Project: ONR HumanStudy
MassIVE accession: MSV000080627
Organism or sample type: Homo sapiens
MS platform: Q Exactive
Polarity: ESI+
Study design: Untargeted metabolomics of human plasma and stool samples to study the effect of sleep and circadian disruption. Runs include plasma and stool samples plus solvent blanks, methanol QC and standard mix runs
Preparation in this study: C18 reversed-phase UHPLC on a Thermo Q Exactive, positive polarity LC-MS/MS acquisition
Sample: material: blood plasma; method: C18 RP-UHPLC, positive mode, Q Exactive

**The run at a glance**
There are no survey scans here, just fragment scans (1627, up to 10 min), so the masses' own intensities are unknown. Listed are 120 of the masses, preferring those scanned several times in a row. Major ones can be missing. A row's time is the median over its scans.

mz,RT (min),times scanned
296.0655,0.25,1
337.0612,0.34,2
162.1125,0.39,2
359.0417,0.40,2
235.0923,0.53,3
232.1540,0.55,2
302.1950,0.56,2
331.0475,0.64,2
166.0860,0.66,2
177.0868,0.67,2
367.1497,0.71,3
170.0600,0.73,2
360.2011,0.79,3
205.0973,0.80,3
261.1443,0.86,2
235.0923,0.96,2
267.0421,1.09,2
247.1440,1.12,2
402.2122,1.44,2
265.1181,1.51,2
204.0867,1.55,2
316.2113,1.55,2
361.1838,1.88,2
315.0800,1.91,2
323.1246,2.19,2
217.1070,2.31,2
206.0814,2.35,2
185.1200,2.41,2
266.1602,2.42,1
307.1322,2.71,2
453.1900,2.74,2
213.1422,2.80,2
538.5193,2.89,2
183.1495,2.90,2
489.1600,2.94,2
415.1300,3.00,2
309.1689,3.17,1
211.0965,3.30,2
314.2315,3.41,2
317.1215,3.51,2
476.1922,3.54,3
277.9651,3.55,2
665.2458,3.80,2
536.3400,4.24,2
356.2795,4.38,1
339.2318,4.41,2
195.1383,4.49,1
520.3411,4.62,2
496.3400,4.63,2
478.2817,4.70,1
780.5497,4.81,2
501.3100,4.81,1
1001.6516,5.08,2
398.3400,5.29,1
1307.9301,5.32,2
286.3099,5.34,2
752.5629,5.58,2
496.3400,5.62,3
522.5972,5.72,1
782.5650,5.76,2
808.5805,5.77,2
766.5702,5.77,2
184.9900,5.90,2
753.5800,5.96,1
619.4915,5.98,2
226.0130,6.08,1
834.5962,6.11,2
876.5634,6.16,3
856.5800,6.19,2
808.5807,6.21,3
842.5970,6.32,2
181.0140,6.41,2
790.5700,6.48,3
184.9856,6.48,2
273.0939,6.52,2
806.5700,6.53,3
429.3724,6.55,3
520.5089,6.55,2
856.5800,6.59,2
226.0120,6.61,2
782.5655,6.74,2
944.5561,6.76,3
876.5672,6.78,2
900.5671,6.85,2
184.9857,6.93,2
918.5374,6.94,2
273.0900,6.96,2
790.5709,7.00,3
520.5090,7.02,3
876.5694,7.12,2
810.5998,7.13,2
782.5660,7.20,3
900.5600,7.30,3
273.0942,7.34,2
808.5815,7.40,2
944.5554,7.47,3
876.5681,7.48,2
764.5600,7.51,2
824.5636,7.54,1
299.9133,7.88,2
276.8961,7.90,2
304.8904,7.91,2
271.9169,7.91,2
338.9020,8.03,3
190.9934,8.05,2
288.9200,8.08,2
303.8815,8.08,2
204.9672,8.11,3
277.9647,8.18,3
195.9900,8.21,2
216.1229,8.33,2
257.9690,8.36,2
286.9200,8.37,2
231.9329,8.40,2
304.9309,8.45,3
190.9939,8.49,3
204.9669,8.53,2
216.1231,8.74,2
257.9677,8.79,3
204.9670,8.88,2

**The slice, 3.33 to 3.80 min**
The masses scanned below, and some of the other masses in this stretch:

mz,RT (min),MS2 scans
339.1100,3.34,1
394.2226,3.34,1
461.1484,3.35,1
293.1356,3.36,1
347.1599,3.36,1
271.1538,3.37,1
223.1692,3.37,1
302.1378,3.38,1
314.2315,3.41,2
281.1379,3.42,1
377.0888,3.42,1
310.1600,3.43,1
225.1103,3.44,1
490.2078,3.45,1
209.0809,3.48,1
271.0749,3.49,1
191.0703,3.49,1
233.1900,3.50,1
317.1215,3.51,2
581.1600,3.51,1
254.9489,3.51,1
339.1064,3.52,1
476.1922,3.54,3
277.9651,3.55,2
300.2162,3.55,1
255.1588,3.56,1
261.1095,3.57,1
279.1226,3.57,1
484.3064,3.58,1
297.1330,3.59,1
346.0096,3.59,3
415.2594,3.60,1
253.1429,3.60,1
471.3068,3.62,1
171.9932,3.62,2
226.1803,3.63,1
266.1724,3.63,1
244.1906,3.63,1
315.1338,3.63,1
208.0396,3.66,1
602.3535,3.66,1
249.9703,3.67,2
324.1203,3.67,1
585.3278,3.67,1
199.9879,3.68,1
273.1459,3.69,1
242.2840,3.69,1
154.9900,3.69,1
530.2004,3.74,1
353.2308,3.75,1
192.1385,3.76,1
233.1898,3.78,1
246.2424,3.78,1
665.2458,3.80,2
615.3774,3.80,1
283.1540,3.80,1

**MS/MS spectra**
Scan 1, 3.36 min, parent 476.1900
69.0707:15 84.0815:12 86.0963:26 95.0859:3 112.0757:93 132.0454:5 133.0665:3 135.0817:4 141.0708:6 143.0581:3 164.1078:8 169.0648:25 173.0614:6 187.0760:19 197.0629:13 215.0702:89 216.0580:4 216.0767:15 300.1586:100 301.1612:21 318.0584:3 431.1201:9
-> Likely formula C24H29NO9 ([M+H]+, ion C24H30NO9+). Confidence 0.84.
Assigned peaks: 69.0707 = C5H9+; 84.0815 = C5H10N+; 86.0963 = C5H12N+; 112.0757 = C6H10NO+; 141.0708 = C11H9+; 164.1078 = C10H14NO+; 169.0648 = C12H9O+; 187.0760 = C12H11O2+; 215.0702 = C13H11O3+; 300.1586 = C18H22NO3+

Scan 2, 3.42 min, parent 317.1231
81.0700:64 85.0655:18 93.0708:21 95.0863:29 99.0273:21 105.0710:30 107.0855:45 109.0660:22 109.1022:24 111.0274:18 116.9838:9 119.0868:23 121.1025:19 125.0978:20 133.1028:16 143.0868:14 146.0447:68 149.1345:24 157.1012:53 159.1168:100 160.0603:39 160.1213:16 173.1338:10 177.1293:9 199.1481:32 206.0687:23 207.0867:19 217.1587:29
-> By mass alone: 107.0855 C8H11+, 95.0863 C7H11+, 93.0708 C7H9+, 85.0655 C5H9O+, 81.0700 C6H9+.

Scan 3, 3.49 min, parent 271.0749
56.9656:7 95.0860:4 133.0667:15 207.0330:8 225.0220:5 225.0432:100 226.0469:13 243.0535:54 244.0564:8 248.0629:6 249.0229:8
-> Likely siloxane background ion. Confidence 0.95.

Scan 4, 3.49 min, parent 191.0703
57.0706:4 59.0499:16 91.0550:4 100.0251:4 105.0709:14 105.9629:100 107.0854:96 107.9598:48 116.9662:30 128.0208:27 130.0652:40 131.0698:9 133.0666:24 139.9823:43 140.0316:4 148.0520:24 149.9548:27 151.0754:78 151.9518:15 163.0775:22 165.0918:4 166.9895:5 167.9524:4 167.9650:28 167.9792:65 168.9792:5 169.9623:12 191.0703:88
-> The ion is C11H11O3+. Some main peaks are unassigned, so the spectrum may be mixed.

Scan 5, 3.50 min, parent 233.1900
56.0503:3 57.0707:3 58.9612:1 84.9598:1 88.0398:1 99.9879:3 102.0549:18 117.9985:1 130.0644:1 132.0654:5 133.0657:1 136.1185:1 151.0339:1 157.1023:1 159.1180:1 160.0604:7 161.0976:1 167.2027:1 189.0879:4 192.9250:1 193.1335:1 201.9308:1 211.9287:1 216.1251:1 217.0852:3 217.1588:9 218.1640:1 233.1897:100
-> Best ion formula, uncertain: C16H25O+. The call may need more than this one scan.

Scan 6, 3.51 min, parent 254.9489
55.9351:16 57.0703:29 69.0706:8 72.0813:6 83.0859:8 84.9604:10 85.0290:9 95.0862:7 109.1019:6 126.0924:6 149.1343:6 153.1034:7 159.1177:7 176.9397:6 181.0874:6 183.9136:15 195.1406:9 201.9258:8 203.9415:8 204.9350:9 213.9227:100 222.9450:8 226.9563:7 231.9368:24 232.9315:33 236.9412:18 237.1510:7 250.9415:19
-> Likely inorganic or metal-containing ion. This scan alone may not settle the call. Confidence 0.78.

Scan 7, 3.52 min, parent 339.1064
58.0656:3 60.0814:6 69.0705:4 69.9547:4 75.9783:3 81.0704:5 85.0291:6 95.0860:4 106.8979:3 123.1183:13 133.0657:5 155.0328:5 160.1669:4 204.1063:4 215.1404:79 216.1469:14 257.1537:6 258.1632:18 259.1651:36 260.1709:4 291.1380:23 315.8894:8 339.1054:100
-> By mass alone: 85.0291 C4H5O2+, 81.0704 C6H9+, 60.0814 C3H10N+.

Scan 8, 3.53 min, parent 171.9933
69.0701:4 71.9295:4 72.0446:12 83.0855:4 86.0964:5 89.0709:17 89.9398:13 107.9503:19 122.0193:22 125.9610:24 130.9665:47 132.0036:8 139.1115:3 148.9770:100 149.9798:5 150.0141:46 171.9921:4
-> Likely inorganic or metal-containing ion. Confidence 0.80.

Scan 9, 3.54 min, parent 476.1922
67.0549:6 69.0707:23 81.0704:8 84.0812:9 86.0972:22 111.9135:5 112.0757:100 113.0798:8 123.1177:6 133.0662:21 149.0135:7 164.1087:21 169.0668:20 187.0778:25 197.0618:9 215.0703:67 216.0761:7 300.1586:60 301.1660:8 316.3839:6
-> Likely formula C24H29NO9 ([M+H]+, ion C24H30NO9+). Confidence 0.84.
Assigned peaks: 67.0549 = C5H7+; 69.0707 = C5H9+; 81.0704 = C6H9+; 84.0812 = C5H10N+; 86.0972 = C5H12N+; 112.0757 = C6H10NO+; 123.1177 = C9H15+; 215.0703 = C13H11O3+; 300.1586 = C18H22NO3+; 301.1660 = C15H25O6+

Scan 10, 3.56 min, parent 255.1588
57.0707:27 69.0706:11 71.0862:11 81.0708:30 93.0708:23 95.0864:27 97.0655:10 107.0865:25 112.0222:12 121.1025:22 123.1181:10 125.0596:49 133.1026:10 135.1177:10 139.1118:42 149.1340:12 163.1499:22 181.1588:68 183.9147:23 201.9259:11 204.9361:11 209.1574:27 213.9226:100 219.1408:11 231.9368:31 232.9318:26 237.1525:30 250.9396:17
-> Best ion formula, uncertain: C14H23O4+.

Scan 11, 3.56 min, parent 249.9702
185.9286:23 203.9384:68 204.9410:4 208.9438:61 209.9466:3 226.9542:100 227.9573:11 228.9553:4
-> Likely inorganic or metal-containing ion. Confidence 0.80.

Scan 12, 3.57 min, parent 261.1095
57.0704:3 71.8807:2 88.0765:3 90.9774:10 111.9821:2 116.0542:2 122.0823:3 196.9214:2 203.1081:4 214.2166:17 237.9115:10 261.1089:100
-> Likely inorganic or metal-containing ion. This scan alone may not settle the call. Confidence 0.78.

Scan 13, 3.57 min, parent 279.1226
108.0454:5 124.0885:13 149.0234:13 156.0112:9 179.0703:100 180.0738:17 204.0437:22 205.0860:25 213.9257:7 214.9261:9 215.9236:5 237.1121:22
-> Likely formula C15H18O5 ([M+H]+, ion C15H19O5+). Confidence 0.79.
Assigned peaks: 149.0234 = C8H5O3+; 179.0703 = C10H11O3+; 205.0860 = C12H13O3+ loss of C3H6O2; 237.1121 = C13H17O4+ loss of C2H2O

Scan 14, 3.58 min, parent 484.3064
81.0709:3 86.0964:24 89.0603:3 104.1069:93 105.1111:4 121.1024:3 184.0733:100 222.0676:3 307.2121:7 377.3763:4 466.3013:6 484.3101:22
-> A weak lead: LPC 14:0;O, C22H46NO8P, [M+H]+. Confidence 0.94.
Assigned peaks: 86.0964 = C5H12N+; 104.1069 = C5H14NO+; 184.0733 = C5H15NO4P+

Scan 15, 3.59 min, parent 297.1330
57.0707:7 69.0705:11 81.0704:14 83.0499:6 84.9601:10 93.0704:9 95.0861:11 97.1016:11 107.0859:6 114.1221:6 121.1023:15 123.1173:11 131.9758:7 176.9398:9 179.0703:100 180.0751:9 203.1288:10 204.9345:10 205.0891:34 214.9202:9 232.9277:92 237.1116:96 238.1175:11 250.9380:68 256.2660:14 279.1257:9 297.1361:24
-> Likely formula C15H20O6 ([M+H]+, ion C15H21O6+).

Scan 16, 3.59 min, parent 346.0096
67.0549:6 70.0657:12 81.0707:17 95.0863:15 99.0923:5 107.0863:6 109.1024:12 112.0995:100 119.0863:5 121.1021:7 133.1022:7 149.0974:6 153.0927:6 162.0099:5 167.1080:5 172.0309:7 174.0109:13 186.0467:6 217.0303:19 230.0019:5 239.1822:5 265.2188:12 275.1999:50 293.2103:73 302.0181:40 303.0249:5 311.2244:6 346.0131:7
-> By mass alone: 119.0863 C9H11+, 107.0863 C8H11+, 99.0923 C5H11N2+, 95.0863 C7H11+, 81.0707 C6H9+, 70.0657 C4H8N+, 67.0549 C5H7+.

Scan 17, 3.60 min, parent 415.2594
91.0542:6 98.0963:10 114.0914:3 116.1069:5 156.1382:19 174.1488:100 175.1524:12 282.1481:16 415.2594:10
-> Ranked ion formulas (unconfirmed): C24H35N2O4+, score 0.59. The first would be C24H34N2O4 as [M+H]+. If C24H35N2O4+: fragment formulas: 282.1481 C18H20NO2+, 174.1488 C9H20NO2+, 156.1382 C9H18NO+, 116.1069 C6H14NO+, 98.0963 C6H12N+, 91.0542 C7H7+.

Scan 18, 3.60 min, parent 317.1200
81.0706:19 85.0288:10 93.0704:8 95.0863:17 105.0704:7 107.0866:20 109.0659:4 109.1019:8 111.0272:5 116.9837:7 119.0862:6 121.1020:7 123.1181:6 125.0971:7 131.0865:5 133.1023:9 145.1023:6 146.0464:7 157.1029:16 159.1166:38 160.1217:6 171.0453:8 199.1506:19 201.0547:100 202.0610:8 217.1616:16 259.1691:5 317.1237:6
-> By mass alone: 159.1166 C12H15+, 121.1020 C9H13+, 119.0862 C9H11+, 109.1019 C8H13+, 105.0704 C8H9+, 95.0863 C7H11+, 93.0704 C7H9+, 85.0288 C4H5O2+, 81.0706 C6H9+.

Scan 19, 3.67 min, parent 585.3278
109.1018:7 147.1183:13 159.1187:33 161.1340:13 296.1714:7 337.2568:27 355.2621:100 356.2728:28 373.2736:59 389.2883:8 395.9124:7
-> The ion is C30H49O11+. Confidence 0.99. Class: Steroids and steroid derivatives.
Assigned peaks: 109.1018 = C8H13+; 337.2568 = C17H37O6+; 355.2621 = C24H35O2+; 356.2728 = C24H36O2+•; 373.2736 = C24H37O3+; 389.2883 = C21H41O6+
Ranked candidates for C30H48O11 [M+H]+: hyocholate 6-O-(beta-glucuronate), CC(CCC(=O)O)C1CCC2C3C(O)C(OC4OC(C(=O)O)C(O)C(O)C4O)C4CC(O)CCC4(C)C3CCC12C: 0.08; CC(CCC(=O)O)C1CCC2C3C(OC4OC(C(=O)O)C(O)C(O)C4O)C(O)C4CC(O)CCC4(C)C3CCC12C: 0.06; not listed: 0.86

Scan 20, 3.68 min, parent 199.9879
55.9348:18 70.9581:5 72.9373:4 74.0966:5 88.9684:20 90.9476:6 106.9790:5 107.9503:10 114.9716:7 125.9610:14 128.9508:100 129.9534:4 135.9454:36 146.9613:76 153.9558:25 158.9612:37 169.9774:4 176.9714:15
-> Likely inorganic or metal-containing ion. Confidence 0.80.

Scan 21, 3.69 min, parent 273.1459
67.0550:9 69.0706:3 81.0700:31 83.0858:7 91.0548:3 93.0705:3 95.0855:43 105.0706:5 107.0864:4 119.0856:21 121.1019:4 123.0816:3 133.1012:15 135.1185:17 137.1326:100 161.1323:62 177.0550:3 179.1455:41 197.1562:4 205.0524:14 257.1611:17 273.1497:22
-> Best ion formula, uncertain: C15H22NaO3+. Confidence 0.54.
Assigned peaks: 67.0550 = C5H7+; 81.0700 = C6H9+; 83.0858 = C6H11+; 95.0855 = C7H11+; 105.0706 = C8H9+; 107.0864 = C8H11+; 119.0856 = C9H11+; 121.1019 = C9H13+; 133.1012 = C10H13+; 137.1326 = C10H17+; 161.1323 = C12H17+

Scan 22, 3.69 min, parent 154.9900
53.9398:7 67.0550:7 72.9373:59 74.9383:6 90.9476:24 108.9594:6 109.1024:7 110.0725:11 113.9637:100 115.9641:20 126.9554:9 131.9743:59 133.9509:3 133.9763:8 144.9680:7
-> Likely inorganic or metal-containing ion. Confidence 0.80.

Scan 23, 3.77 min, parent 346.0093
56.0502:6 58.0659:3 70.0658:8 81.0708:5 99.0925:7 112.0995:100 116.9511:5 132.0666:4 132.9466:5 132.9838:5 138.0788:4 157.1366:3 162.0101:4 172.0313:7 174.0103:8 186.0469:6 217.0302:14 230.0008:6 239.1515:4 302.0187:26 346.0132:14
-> Mass differences fit CO2 to 302.0187. By mass alone: 99.0925 C5H11N2+, 81.0708 C6H9+, 70.0658 C4H8N+, 56.0502 C3H6N+.

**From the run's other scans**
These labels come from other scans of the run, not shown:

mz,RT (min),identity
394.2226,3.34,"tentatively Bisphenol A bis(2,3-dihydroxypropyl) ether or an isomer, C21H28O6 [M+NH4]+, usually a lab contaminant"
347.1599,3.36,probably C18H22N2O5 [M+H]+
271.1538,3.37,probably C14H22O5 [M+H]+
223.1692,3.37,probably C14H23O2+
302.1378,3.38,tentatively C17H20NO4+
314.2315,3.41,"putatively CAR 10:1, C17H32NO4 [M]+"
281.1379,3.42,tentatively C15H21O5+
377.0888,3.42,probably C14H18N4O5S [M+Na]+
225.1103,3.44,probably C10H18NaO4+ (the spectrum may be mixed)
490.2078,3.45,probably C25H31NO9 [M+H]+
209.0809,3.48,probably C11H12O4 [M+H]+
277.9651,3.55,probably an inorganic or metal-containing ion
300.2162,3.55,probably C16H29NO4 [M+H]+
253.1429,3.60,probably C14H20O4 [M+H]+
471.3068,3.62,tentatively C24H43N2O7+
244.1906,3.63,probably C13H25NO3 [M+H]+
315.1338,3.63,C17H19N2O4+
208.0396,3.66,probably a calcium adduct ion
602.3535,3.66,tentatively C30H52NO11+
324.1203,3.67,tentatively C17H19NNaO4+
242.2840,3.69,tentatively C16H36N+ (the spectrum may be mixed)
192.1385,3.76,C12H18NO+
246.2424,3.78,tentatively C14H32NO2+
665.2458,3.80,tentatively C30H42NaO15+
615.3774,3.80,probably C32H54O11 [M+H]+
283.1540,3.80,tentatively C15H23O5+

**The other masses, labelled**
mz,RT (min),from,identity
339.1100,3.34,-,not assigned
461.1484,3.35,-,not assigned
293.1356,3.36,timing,probably [M+Na]+ of the molecule that gives 271.1538 (C14H22O5)
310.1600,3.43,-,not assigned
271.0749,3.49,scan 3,probably a siloxane background ion
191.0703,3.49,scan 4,probably C11H11O3+ (the spectrum may be mixed)
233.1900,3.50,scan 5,tentatively C16H25O+
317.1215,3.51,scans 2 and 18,not assigned
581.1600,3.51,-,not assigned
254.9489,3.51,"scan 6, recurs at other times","probably an inorganic or metal-containing ion (perhaps background, or a peak's tail)"
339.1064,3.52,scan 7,not assigned
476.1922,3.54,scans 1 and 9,probably C24H29NO9 [M+H]+
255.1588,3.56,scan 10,tentatively C14H23O4+
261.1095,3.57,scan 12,probably an inorganic or metal-containing ion
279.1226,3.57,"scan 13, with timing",probably [M+H-H2O]+ of the molecule that gives 297.1330 (C15H20O6)
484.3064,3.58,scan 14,"tentatively LPC 14:0;O, C22H46NO8P [M+H]+"
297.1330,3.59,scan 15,probably C15H20O6 [M+H]+
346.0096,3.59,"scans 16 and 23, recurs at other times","not assigned (perhaps background, or a peak's tail)"
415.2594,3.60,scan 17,not assigned
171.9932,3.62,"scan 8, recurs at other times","probably an inorganic or metal-containing ion (perhaps background, or a peak's tail)"
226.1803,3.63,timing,probably [M+H-H2O]+ of the molecule that gives 244.1906 (C13H25NO3)
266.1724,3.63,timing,probably [M+Na]+ of the molecule that gives 244.1906 (C13H25NO3)
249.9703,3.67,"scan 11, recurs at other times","probably an inorganic or metal-containing ion (perhaps background, or a peak's tail)"
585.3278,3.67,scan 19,C30H49O11+
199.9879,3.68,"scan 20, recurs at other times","probably an inorganic or metal-containing ion (perhaps background, or a peak's tail)"
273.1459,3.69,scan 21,tentatively C15H22NaO3+
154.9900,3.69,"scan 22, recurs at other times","probably an inorganic or metal-containing ion (perhaps background, or a peak's tail)"
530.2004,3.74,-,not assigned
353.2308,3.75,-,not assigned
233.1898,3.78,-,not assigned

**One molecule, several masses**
- At 3.37 min, 2 masses probably come from one molecule, C14H22O5: 271.1538 [M+H]+ and 293.1356 [M+Na]+.
- At 3.59 min, 2 masses probably come from one molecule, C15H20O6: 297.1330 [M+H]+ and 279.1226 [M+H-H2O]+.
- At 3.63 min, 3 masses probably come from one molecule, C13H25NO3: 244.1906 [M+H]+, 266.1724 [M+Na]+ and 226.1803 [M+H-H2O]+.